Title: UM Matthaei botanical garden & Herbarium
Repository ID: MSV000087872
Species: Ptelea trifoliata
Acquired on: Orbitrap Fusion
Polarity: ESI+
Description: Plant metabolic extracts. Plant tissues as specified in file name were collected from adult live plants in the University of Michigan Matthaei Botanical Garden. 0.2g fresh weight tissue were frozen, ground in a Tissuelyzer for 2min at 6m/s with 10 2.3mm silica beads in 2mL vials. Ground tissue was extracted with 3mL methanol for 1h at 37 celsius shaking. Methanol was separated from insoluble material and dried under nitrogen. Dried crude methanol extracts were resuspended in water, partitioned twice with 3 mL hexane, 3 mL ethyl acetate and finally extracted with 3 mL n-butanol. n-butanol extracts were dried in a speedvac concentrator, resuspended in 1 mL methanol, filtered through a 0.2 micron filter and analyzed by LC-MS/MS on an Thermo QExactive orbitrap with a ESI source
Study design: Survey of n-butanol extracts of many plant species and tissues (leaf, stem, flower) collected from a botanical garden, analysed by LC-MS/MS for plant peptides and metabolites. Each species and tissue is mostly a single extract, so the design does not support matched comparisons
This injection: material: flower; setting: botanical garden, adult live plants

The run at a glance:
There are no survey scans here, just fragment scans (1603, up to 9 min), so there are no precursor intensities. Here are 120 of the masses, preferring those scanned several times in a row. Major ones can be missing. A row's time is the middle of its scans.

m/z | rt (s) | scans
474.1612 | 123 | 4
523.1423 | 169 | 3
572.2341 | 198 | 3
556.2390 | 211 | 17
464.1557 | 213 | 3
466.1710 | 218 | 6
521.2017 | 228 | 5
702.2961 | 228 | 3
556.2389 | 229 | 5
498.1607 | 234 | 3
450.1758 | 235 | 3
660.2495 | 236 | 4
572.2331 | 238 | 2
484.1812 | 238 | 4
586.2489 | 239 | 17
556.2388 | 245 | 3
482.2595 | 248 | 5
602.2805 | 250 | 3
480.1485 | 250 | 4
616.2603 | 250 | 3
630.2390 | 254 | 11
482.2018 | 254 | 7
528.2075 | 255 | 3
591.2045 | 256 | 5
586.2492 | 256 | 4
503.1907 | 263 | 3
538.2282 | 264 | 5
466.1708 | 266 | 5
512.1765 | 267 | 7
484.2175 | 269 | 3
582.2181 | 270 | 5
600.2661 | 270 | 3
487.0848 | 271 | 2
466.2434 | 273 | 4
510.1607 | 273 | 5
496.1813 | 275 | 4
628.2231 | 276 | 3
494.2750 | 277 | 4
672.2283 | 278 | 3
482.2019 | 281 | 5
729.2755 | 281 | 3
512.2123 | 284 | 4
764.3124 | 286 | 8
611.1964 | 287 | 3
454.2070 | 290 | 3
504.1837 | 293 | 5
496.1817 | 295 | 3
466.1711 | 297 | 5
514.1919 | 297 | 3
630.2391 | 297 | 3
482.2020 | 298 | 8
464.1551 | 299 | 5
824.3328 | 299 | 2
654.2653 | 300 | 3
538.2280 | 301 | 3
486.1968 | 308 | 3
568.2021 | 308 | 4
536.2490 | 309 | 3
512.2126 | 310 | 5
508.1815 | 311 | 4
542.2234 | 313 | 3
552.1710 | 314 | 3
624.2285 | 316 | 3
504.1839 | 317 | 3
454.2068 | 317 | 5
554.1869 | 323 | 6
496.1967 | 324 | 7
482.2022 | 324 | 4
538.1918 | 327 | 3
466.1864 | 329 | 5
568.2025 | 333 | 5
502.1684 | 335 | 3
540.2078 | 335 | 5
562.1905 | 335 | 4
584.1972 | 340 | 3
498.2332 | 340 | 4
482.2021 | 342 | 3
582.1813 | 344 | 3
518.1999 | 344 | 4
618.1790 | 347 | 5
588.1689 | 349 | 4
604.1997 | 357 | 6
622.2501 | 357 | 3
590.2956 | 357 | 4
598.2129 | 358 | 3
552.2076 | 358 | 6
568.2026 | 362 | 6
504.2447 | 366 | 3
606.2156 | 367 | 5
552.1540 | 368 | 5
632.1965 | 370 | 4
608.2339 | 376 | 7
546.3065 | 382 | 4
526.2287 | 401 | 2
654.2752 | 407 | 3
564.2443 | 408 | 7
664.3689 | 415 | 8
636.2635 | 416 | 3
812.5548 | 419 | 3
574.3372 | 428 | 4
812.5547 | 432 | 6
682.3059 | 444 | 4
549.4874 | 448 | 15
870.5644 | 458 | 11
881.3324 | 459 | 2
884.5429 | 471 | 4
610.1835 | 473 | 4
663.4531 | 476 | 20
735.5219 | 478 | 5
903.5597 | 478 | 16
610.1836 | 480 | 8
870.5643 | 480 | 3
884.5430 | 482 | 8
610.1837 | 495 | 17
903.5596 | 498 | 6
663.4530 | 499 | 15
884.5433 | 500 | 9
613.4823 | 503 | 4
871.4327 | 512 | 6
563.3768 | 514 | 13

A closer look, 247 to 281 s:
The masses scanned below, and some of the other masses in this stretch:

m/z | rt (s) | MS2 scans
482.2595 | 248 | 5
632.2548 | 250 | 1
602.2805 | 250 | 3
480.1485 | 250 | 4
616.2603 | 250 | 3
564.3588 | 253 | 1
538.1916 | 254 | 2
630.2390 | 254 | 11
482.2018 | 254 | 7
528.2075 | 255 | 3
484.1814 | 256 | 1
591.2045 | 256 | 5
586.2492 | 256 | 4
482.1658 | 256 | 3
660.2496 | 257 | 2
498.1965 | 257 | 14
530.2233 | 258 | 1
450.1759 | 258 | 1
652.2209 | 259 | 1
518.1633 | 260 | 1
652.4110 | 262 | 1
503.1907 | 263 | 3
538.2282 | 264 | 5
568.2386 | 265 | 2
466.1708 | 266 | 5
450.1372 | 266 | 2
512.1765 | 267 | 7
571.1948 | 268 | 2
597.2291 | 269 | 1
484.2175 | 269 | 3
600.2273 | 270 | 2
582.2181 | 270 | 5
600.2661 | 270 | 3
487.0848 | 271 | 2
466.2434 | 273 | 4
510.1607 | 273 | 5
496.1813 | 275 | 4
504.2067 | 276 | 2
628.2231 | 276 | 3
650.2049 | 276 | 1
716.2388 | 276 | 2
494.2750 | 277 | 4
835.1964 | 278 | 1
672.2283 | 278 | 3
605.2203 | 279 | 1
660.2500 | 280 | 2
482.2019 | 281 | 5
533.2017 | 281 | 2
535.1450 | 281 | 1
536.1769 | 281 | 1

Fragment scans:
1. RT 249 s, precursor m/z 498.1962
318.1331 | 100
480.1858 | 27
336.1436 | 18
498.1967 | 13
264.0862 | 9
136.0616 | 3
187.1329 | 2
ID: The ion is C23H32NO11+.
Peak formulas, by exact mass:
264.0862: C13H14NO5+
318.1331: C17H20NO5+ (loss of C6H12O6)
336.1436: C17H22NO6+ (loss of C6H10O5)
480.1858: C23H30NO10+ (loss of H2O)
498.1967: C23H32NO11+ precursor

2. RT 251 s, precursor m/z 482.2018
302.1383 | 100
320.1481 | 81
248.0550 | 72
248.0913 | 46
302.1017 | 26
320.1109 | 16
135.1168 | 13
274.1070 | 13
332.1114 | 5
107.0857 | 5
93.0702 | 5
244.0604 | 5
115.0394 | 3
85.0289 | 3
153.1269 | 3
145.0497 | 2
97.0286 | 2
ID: Formula candidates: C23H32NO10+ 0.83. If C23H32NO10+: assigned product ions: 332.1114 C17H18NO6+, 320.1481 C17H22NO5+, 302.1383 C17H20NO4+, 302.1017 C16H16NO5+, 274.1070 C15H16NO4+, 248.0913 C13H14NO4+, 248.0550 C12H10NO5+, 244.0604 C13H10NO4+, 135.1168 C10H15+, 107.0857 C8H11+, 93.0702 C7H9+. Mass differences fit C6H10O5 to 320.1481, C6H12O6 to 302.1383.

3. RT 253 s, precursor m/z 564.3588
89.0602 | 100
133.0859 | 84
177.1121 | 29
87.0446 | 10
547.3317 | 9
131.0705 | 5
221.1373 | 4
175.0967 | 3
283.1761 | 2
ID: Neutral formula C24H50O13 ([M+NH4]+); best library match dodecaethylene glycol, SMILES OCCOCCOCCOCCOCCOCCOCCOCCOCCOCCOCCOCCO.
Peak formulas, by exact mass:
87.0446: C4H7O2+
89.0602: C4H9O2+ (piece *CCOCCO)
131.0705: C6H11O3+
133.0859: C6H13O3+ (piece *CCOCCOCCO)
175.0967: C8H15O4+
177.1121: C8H17O4+ (piece *CCOCCOCCOCCO)
221.1373: C10H21O5+ (piece *CCOCCOCCOCCOCCO)
547.3317: C24H51O13+ (loss of NH3)

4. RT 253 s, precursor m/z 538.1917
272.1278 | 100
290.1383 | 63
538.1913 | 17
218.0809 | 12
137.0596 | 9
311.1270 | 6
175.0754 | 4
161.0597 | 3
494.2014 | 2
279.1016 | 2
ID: Likely formula C25H31NO12 ([M+H]+, ion C25H32NO12+).
Peak formulas, by exact mass:
137.0596: C8H9O2+
218.0809: C12H12NO3+
272.1278: C16H18NO3+
290.1383: C16H20NO4+
311.1270: C19H19O4+
538.1913: C25H32NO12+ precursor

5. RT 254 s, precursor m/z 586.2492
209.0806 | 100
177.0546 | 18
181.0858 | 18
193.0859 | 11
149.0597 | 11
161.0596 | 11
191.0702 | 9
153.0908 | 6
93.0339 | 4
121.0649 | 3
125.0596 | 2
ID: [M+NH4]+ of C27H36O13; a weak lead is Citrusin B, COc1cc(C(O)C(CO)Oc2c(OC)cc(C=CCO)cc2OC)ccc1OC1OC(CO)C(O)C(O)C1O or something close to it.
Ranked candidates for C27H36O13 [M+NH4]+:
0.30 Citrusin B, COc1cc(C(O)C(CO)Oc2c(OC)cc(C=CCO)cc2OC)ccc1OC1OC(CO)C(O)C(O)C1O
0.11 Guaiacylglycerol beta-sinapyl ether 7-O-glucoside, COc1cc(C(OC2OC(CO)C(O)C(O)C2O)C(CO)Oc2c(OC)cc(C=CCO)cc2OC)ccc1O
0.03 COc1cc(C(O)C(CO)Oc2c(OC)cc(C=CCOC3OC(CO)C(O)C(O)C3O)cc2OC)ccc1O
0.56 something else
Peak formulas, by exact mass:
93.0339: C6H5O+
149.0597: C9H9O2+
153.0908: C9H13O2+
161.0596: C10H9O2+
177.0546: C10H9O3+
181.0858: C10H13O3+
191.0702: C11H11O3+
193.0859: C11H13O3+
209.0806: C11H13O4+

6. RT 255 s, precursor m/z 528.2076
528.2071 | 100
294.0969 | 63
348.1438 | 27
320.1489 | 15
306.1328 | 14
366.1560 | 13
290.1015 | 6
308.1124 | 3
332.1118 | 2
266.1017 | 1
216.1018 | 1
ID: Ion formula probably C24H34NO12+. This ion alone may not settle the call.
Peak formulas, by exact mass:
290.1015: C15H16NO5+
294.0969: C14H16NO6+
306.1328: C16H20NO5+
308.1124: C15H18NO6+
320.1489: C17H22NO5+
348.1438: C18H22NO6+ (loss of C6H12O6)
366.1560: C18H24NO7+ (loss of C6H10O5)
528.2071: C24H34NO12+ precursor

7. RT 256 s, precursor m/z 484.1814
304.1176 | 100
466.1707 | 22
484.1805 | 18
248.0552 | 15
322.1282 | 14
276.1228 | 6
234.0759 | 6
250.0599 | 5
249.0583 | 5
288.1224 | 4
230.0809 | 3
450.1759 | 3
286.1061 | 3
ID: The ion is C22H30NO11+. May be an in-source fragment.
Peak formulas, by exact mass:
234.0759: C12H12NO4+
248.0552: C12H10NO5+
276.1228: C15H18NO4+
304.1176: C16H18NO5+ (loss of C6H12O6)
322.1282: C16H20NO6+ (loss of C6H10O5)
466.1707: C22H28NO10+ (loss of H2O)
484.1805: C22H30NO11+ precursor

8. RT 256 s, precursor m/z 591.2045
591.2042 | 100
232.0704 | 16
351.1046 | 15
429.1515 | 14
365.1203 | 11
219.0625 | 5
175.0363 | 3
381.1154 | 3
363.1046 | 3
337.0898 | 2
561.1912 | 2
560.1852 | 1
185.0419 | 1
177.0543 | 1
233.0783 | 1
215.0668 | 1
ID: Comes out with scan 5, and the two masses fit one molecule, C27H36O13, as [M+NH4]+ there and [M+Na]+ here. [M+Na]+ of C27H36O13; a weak lead is Citrusin B, COc1cc(C(O)C(CO)Oc2c(OC)cc(C=CCO)cc2OC)ccc1OC1OC(CO)C(O)C(O)C1O or something close to it.
Peak formulas, by exact mass:
175.0363: C8H8NaO3+
177.0543: C10H9O3+
185.0419: C6H10NaO5+
219.0625: C10H12NaO4+
232.0704: C11H13NaO4+•
233.0783: C11H14NaO4+
337.0898: C14H18NaO8+
351.1046: C15H20NaO8+
363.1046: C16H20NaO8+
365.1203: C16H22NaO8+
381.1154: C16H22NaO9+
429.1515: C21H26NaO8+ (loss of C6H10O5)
591.2042: C27H36NaO13+ precursor

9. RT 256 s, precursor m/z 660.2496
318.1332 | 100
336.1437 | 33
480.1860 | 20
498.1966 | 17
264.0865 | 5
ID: Ion formula probably C29H42NO16+.
Peak formulas, by exact mass:
264.0865: C13H14NO5+
318.1332: C17H20NO5+
336.1437: C17H22NO6+
480.1860: C23H30NO10+ (loss of C6H12O6)
498.1966: C23H32NO11+ (loss of C6H10O5)

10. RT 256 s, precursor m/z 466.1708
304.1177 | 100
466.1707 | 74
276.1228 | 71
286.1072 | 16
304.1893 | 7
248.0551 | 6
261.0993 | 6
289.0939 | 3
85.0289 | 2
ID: The ion is C22H28NO10+. May be an in-source fragment.
Peak formulas, by exact mass:
248.0551: C12H10NO5+
276.1228: C15H18NO4+ (loss of C7H10O6)
286.1072: C16H16NO4+ (loss of C6H12O6)
304.1177: C16H18NO5+ (loss of C6H10O5)
304.1893: C18H26NO3+ (loss of C4H2O7)
466.1707: C22H28NO10+ precursor

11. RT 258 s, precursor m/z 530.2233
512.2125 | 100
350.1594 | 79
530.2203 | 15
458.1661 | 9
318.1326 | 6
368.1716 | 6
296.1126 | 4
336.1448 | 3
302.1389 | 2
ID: Ion formula probably C24H36NO12+.
Peak formulas, by exact mass:
318.1326: C17H20NO5+
350.1594: C18H24NO6+ (loss of C6H12O6)
368.1716: C18H26NO7+ (loss of C6H10O5)
458.1661: C20H28NO11+ (loss of C4H8O)
512.2125: C24H34NO11+ (loss of H2O)
530.2203: C24H36NO12+ precursor

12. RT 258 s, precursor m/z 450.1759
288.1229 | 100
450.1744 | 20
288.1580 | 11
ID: Ion formula probably C22H28NO9+.
Peak formulas, by exact mass:
288.1229: C16H18NO4+ (loss of C6H10O5)
288.1580: C17H22NO3+ (loss of C5H6O6)
450.1744: C22H28NO9+ precursor

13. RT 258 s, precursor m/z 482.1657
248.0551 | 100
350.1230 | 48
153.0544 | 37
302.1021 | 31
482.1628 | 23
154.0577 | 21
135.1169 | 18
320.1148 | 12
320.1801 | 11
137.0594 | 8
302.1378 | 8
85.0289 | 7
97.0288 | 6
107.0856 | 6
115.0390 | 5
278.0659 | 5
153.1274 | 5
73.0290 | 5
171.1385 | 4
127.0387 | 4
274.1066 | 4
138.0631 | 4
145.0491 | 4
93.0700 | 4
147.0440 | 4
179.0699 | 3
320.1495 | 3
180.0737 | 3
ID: Ion formula probably C22H28NO11+.
Peak formulas, by exact mass:
73.0290: C3H5O2+
85.0289: C4H5O2+
97.0288: C5H5O2+
107.0856: C8H11+
115.0390: C5H7O3+
135.1169: C10H15+
137.0594: C8H9O2+
153.0544: C8H9O3+
153.1274: C10H17O+
171.1385: C10H19O2+
248.0551: C12H10NO5+
278.0659: C13H12NO6+
302.1021: C16H16NO5+ (loss of C6H12O6)
302.1378: C17H20NO4+ (loss of C5H8O7)
350.1230: C17H20NO7+ (loss of C5H8O4)
482.1628: C22H28NO11+ precursor

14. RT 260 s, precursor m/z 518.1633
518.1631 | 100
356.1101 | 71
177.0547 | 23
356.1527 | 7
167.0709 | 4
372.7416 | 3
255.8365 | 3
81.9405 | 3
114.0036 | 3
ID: Ion formula probably C23H29NNaO11+. This ion alone may not settle the call.
Peak formulas, by exact mass:
167.0709: C9H11O3+
177.0547: C10H9O3+
356.1101: C17H19NNaO6+ (loss of C6H10O5)
518.1631: C23H29NNaO11+ precursor

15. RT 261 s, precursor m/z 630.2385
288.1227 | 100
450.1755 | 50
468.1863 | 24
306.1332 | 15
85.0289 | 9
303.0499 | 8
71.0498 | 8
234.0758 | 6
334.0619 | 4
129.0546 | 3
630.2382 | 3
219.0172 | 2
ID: Likely formula C28H39NO15 ([M+H]+, ion C28H40NO15+).
Peak formulas, by exact mass:
71.0498: C4H7O+
85.0289: C4H5O2+
234.0758: C12H12NO4+
288.1227: C16H18NO4+
303.0499: C15H11O7+
306.1332: C16H20NO5+
334.0619: C8H16NO13+
450.1755: C22H28NO9+ (loss of C6H12O6)
468.1863: C22H30NO10+ (loss of C6H10O5)
630.2382: C28H40NO15+ precursor

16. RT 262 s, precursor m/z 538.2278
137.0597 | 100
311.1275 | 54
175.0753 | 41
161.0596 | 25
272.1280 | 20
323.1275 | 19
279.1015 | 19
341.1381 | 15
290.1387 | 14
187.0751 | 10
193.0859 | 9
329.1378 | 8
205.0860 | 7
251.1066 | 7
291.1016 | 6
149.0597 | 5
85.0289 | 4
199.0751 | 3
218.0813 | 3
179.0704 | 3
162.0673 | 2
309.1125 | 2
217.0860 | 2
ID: The ion is C26H36NO11+. Class: 2-arylbenzofuran flavonoids.
Peak formulas, by exact mass:
137.0597: C8H9O2+
149.0597: C9H9O2+
161.0596: C10H9O2+
175.0753: C11H11O2+
187.0751: C12H11O2+
193.0859: C11H13O3+
205.0860: C12H13O3+
251.1066: C17H15O2+
272.1280: C16H18NO3+
279.1015: C18H15O3+
290.1387: C16H20NO4+
291.1016: C19H15O3+
311.1275: C19H19O4+
329.1378: C19H21O5+
341.1381: C20H21O5+ (loss of C6H15NO6)

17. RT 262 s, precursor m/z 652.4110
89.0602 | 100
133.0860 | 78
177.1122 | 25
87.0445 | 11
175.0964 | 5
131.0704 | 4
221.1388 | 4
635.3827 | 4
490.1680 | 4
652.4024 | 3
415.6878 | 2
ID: [M+NH4]+ of C28H58O15. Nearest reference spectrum HO-PEG14-OH, OCCOCCOCCOCCOCCOCCOCCOCCOCCOCCOCCOCCOCCOCCO; the fit is partial, so an isomer is as likely.
Peak formulas, by exact mass:
87.0445: C4H7O2+
89.0602: C4H9O2+
131.0704: C6H11O3+
133.0860: C6H13O3+
175.0964: C8H15O4+
177.1122: C8H17O4+
221.1388: C10H21O5+

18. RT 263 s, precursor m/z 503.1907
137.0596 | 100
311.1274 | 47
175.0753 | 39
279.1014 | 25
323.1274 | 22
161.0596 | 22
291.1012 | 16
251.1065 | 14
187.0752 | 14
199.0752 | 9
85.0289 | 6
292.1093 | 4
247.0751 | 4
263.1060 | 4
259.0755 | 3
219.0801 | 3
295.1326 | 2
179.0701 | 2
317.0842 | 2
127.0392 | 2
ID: The ion is C26H31O10+.
Peak formulas, by exact mass:
85.0289: C4H5O2+
137.0596: C8H9O2+
161.0596: C10H9O2+
175.0753: C11H11O2+
187.0752: C12H11O2+
199.0752: C13H11O2+
251.1065: C17H15O2+
279.1014: C18H15O3+
291.1012: C19H15O3+
311.1274: C19H19O4+ (loss of C7H12O6)
323.1274: C20H19O4+ (loss of C6H12O6)

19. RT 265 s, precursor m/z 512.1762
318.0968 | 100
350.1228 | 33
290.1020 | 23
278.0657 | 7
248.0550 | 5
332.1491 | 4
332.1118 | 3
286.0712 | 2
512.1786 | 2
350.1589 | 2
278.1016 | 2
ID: The ion is C23H30NO12+.
Peak formulas, by exact mass:
248.0550: C12H10NO5+
278.0657: C13H12NO6+
290.1020: C15H16NO5+
318.0968: C16H16NO6+ (loss of C7H14O6)
332.1491: C18H22NO5+ (loss of C5H8O7)
350.1228: C17H20NO7+ (loss of C6H10O5)
512.1786: C23H30NO12+ precursor

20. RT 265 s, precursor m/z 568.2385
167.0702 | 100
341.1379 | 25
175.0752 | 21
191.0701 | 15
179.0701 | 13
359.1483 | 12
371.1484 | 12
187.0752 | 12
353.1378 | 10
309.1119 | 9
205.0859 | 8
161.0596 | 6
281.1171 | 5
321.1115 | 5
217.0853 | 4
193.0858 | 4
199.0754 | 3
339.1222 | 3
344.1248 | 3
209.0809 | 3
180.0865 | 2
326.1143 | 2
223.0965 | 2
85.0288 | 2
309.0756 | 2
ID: [M+NH4]+ of C27H34O12; a weak lead is Scorzonoside, COc1cc(C2Oc3c(OC)cc(C=CCO)cc3C2CO)cc(OC)c1OC1OC(CO)C(O)C(O)C1O or something close to it.
Ranked candidates for C27H34O12 [M+NH4]+:
0.13 Scorzonoside, COc1cc(C2Oc3c(OC)cc(C=CCO)cc3C2CO)cc(OC)c1OC1OC(CO)C(O)C(O)C1O
0.04 COc1cc(C2Oc3c(OC)cc(C=CCO)cc3C2COC2OC(CO)C(O)C(O)C2O)cc(OC)c1O
0.83 something else
Peak formulas, by exact mass:
161.0596: C10H9O2+
167.0702: C9H11O3+
175.0752: C11H11O2+
179.0701: C10H11O3+
187.0752: C12H11O2+
191.0701: C11H11O3+
205.0859: C12H13O3+
281.1171: C18H17O3+
309.1119: C19H17O4+
341.1379: C20H21O5+
359.1483: C20H23O6+
371.1484: C21H23O6+ (loss of C6H15NO6)

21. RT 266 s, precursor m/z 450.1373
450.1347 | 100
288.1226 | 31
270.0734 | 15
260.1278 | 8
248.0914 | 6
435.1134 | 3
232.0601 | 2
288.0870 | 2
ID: Formula candidates: C19H25NNaO10+ 0.72. The first would be C19H25NO10 as [M+Na]+. If C19H25NNaO10+: assigned ions: 288.1226 C16H18NO4+, 288.0870 C15H14NO5+, 270.0734 C13H13NNaO4+, 260.1278 C15H18NO3+, 248.0914 C13H14NO4+, 232.0601 C12H10NO4+. Mass differences fit C6H12O6 to 270.0734.

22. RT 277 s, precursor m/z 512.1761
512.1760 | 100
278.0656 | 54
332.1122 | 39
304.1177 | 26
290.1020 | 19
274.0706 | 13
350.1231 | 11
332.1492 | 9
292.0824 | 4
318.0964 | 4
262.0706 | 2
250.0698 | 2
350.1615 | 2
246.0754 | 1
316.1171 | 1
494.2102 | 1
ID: The ion is C23H30NO12+.
Peak formulas, by exact mass:
274.0706: C14H12NO5+
278.0656: C13H12NO6+
290.1020: C15H16NO5+
292.0824: C14H14NO6+
304.1177: C16H18NO5+
318.0964: C16H16NO6+ (loss of C7H14O6)
332.1122: C17H18NO6+ (loss of C6H12O6)
332.1492: C18H22NO5+ (loss of C5H8O7)
350.1231: C17H20NO7+ (loss of C6H10O5)
512.1760: C23H30NO12+ precursor

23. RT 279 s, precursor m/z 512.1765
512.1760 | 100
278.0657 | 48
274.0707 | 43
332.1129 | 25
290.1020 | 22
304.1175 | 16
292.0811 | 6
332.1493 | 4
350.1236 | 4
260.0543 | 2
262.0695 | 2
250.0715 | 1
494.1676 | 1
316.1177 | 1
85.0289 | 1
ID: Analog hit: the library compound | CC(C)(O)C1Oc2cc3oc(=O)ccc3cc2C1OC1OC(CO)C(O)C(O)C1O | [M+H]+ | delta +87.0320 | +C3H5NO2. So [M+H]+ of C23H29NO12. Treat the relationship as a lead only.
Peak formulas, by exact mass:
85.0289: C4H5O2+
250.0715: C12H12NO5+
274.0707: C14H12NO5+
278.0657: C13H12NO6+
290.1020: C15H16NO5+
292.0811: C14H14NO6+
304.1175: C16H18NO5+
332.1129: C17H18NO6+ (loss of C6H12O6)
350.1236: C17H20NO7+ (loss of C6H10O5)
512.1760: C23H30NO12+ precursor

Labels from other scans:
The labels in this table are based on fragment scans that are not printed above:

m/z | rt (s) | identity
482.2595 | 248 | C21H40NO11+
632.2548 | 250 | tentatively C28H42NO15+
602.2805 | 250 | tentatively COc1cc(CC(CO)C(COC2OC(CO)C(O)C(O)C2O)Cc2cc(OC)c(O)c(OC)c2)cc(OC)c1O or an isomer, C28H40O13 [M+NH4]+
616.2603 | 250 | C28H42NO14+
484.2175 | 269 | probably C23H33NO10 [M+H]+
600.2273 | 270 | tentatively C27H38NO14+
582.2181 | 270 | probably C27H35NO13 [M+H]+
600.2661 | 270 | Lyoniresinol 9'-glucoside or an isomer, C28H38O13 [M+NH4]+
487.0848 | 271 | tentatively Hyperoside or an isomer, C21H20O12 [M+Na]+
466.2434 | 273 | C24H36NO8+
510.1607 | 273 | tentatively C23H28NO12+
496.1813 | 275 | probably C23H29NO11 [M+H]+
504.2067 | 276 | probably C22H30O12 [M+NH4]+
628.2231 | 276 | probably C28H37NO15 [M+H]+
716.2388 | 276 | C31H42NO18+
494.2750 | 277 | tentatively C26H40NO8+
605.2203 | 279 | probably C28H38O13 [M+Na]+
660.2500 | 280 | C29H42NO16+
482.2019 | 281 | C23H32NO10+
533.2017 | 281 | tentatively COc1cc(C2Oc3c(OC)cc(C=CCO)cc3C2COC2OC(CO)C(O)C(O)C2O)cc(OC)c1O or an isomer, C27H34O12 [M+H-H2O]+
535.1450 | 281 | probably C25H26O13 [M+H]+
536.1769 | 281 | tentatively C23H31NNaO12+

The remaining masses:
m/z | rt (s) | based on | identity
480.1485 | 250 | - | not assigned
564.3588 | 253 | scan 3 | putatively dodecaethylene glycol, C24H50O13 [M+NH4]+, usually a lab contaminant
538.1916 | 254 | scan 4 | probably C25H31NO12 [M+H]+
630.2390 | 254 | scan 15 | probably C28H39NO15 [M+H]+
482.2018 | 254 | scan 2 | not assigned
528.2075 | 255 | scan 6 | tentatively C24H34NO12+
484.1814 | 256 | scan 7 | C22H30NO11+
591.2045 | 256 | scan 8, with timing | probably [M+Na]+ of the molecule that gives 586.2492 (tentatively Citrusin B or an isomer)
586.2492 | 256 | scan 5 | tentatively Citrusin B or an isomer, C27H36O13 [M+NH4]+
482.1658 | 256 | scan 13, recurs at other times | tentatively C22H28NO11+ (perhaps background, or a peak's tail)
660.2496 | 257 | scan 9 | tentatively C29H42NO16+
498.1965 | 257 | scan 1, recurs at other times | C23H32NO11+ (perhaps background, or a peak's tail)
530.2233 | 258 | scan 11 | tentatively C24H36NO12+
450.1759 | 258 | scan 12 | tentatively C22H28NO9+
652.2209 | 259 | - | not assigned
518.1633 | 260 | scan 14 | tentatively C23H29NNaO11+
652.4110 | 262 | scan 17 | tentatively HO-PEG14-OH or an isomer, C28H58O15 [M+NH4]+, usually a lab contaminant
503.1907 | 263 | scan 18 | C26H31O10+
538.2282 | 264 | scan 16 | C26H36NO11+
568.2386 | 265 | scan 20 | tentatively Scorzonoside or an isomer, C27H34O12 [M+NH4]+
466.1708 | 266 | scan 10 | C22H28NO10+
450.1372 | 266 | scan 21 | not assigned
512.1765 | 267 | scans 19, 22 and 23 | probably C23H29NO12 [M+H]+
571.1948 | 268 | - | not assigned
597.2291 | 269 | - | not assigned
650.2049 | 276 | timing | probably [M+Na]+ of the molecule that gives 628.2231 (C28H37NO15)
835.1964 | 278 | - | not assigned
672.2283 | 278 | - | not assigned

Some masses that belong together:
- At 256 s, 2 masses probably come from one molecule, tentatively Citrusin B or an isomer (C27H36O13): 586.2492 [M+NH4]+ and 591.2045 [M+Na]+.
- At 276 s, 2 masses probably come from one molecule, C28H37NO15: 628.2231 [M+H]+ and 650.2049 [M+Na]+.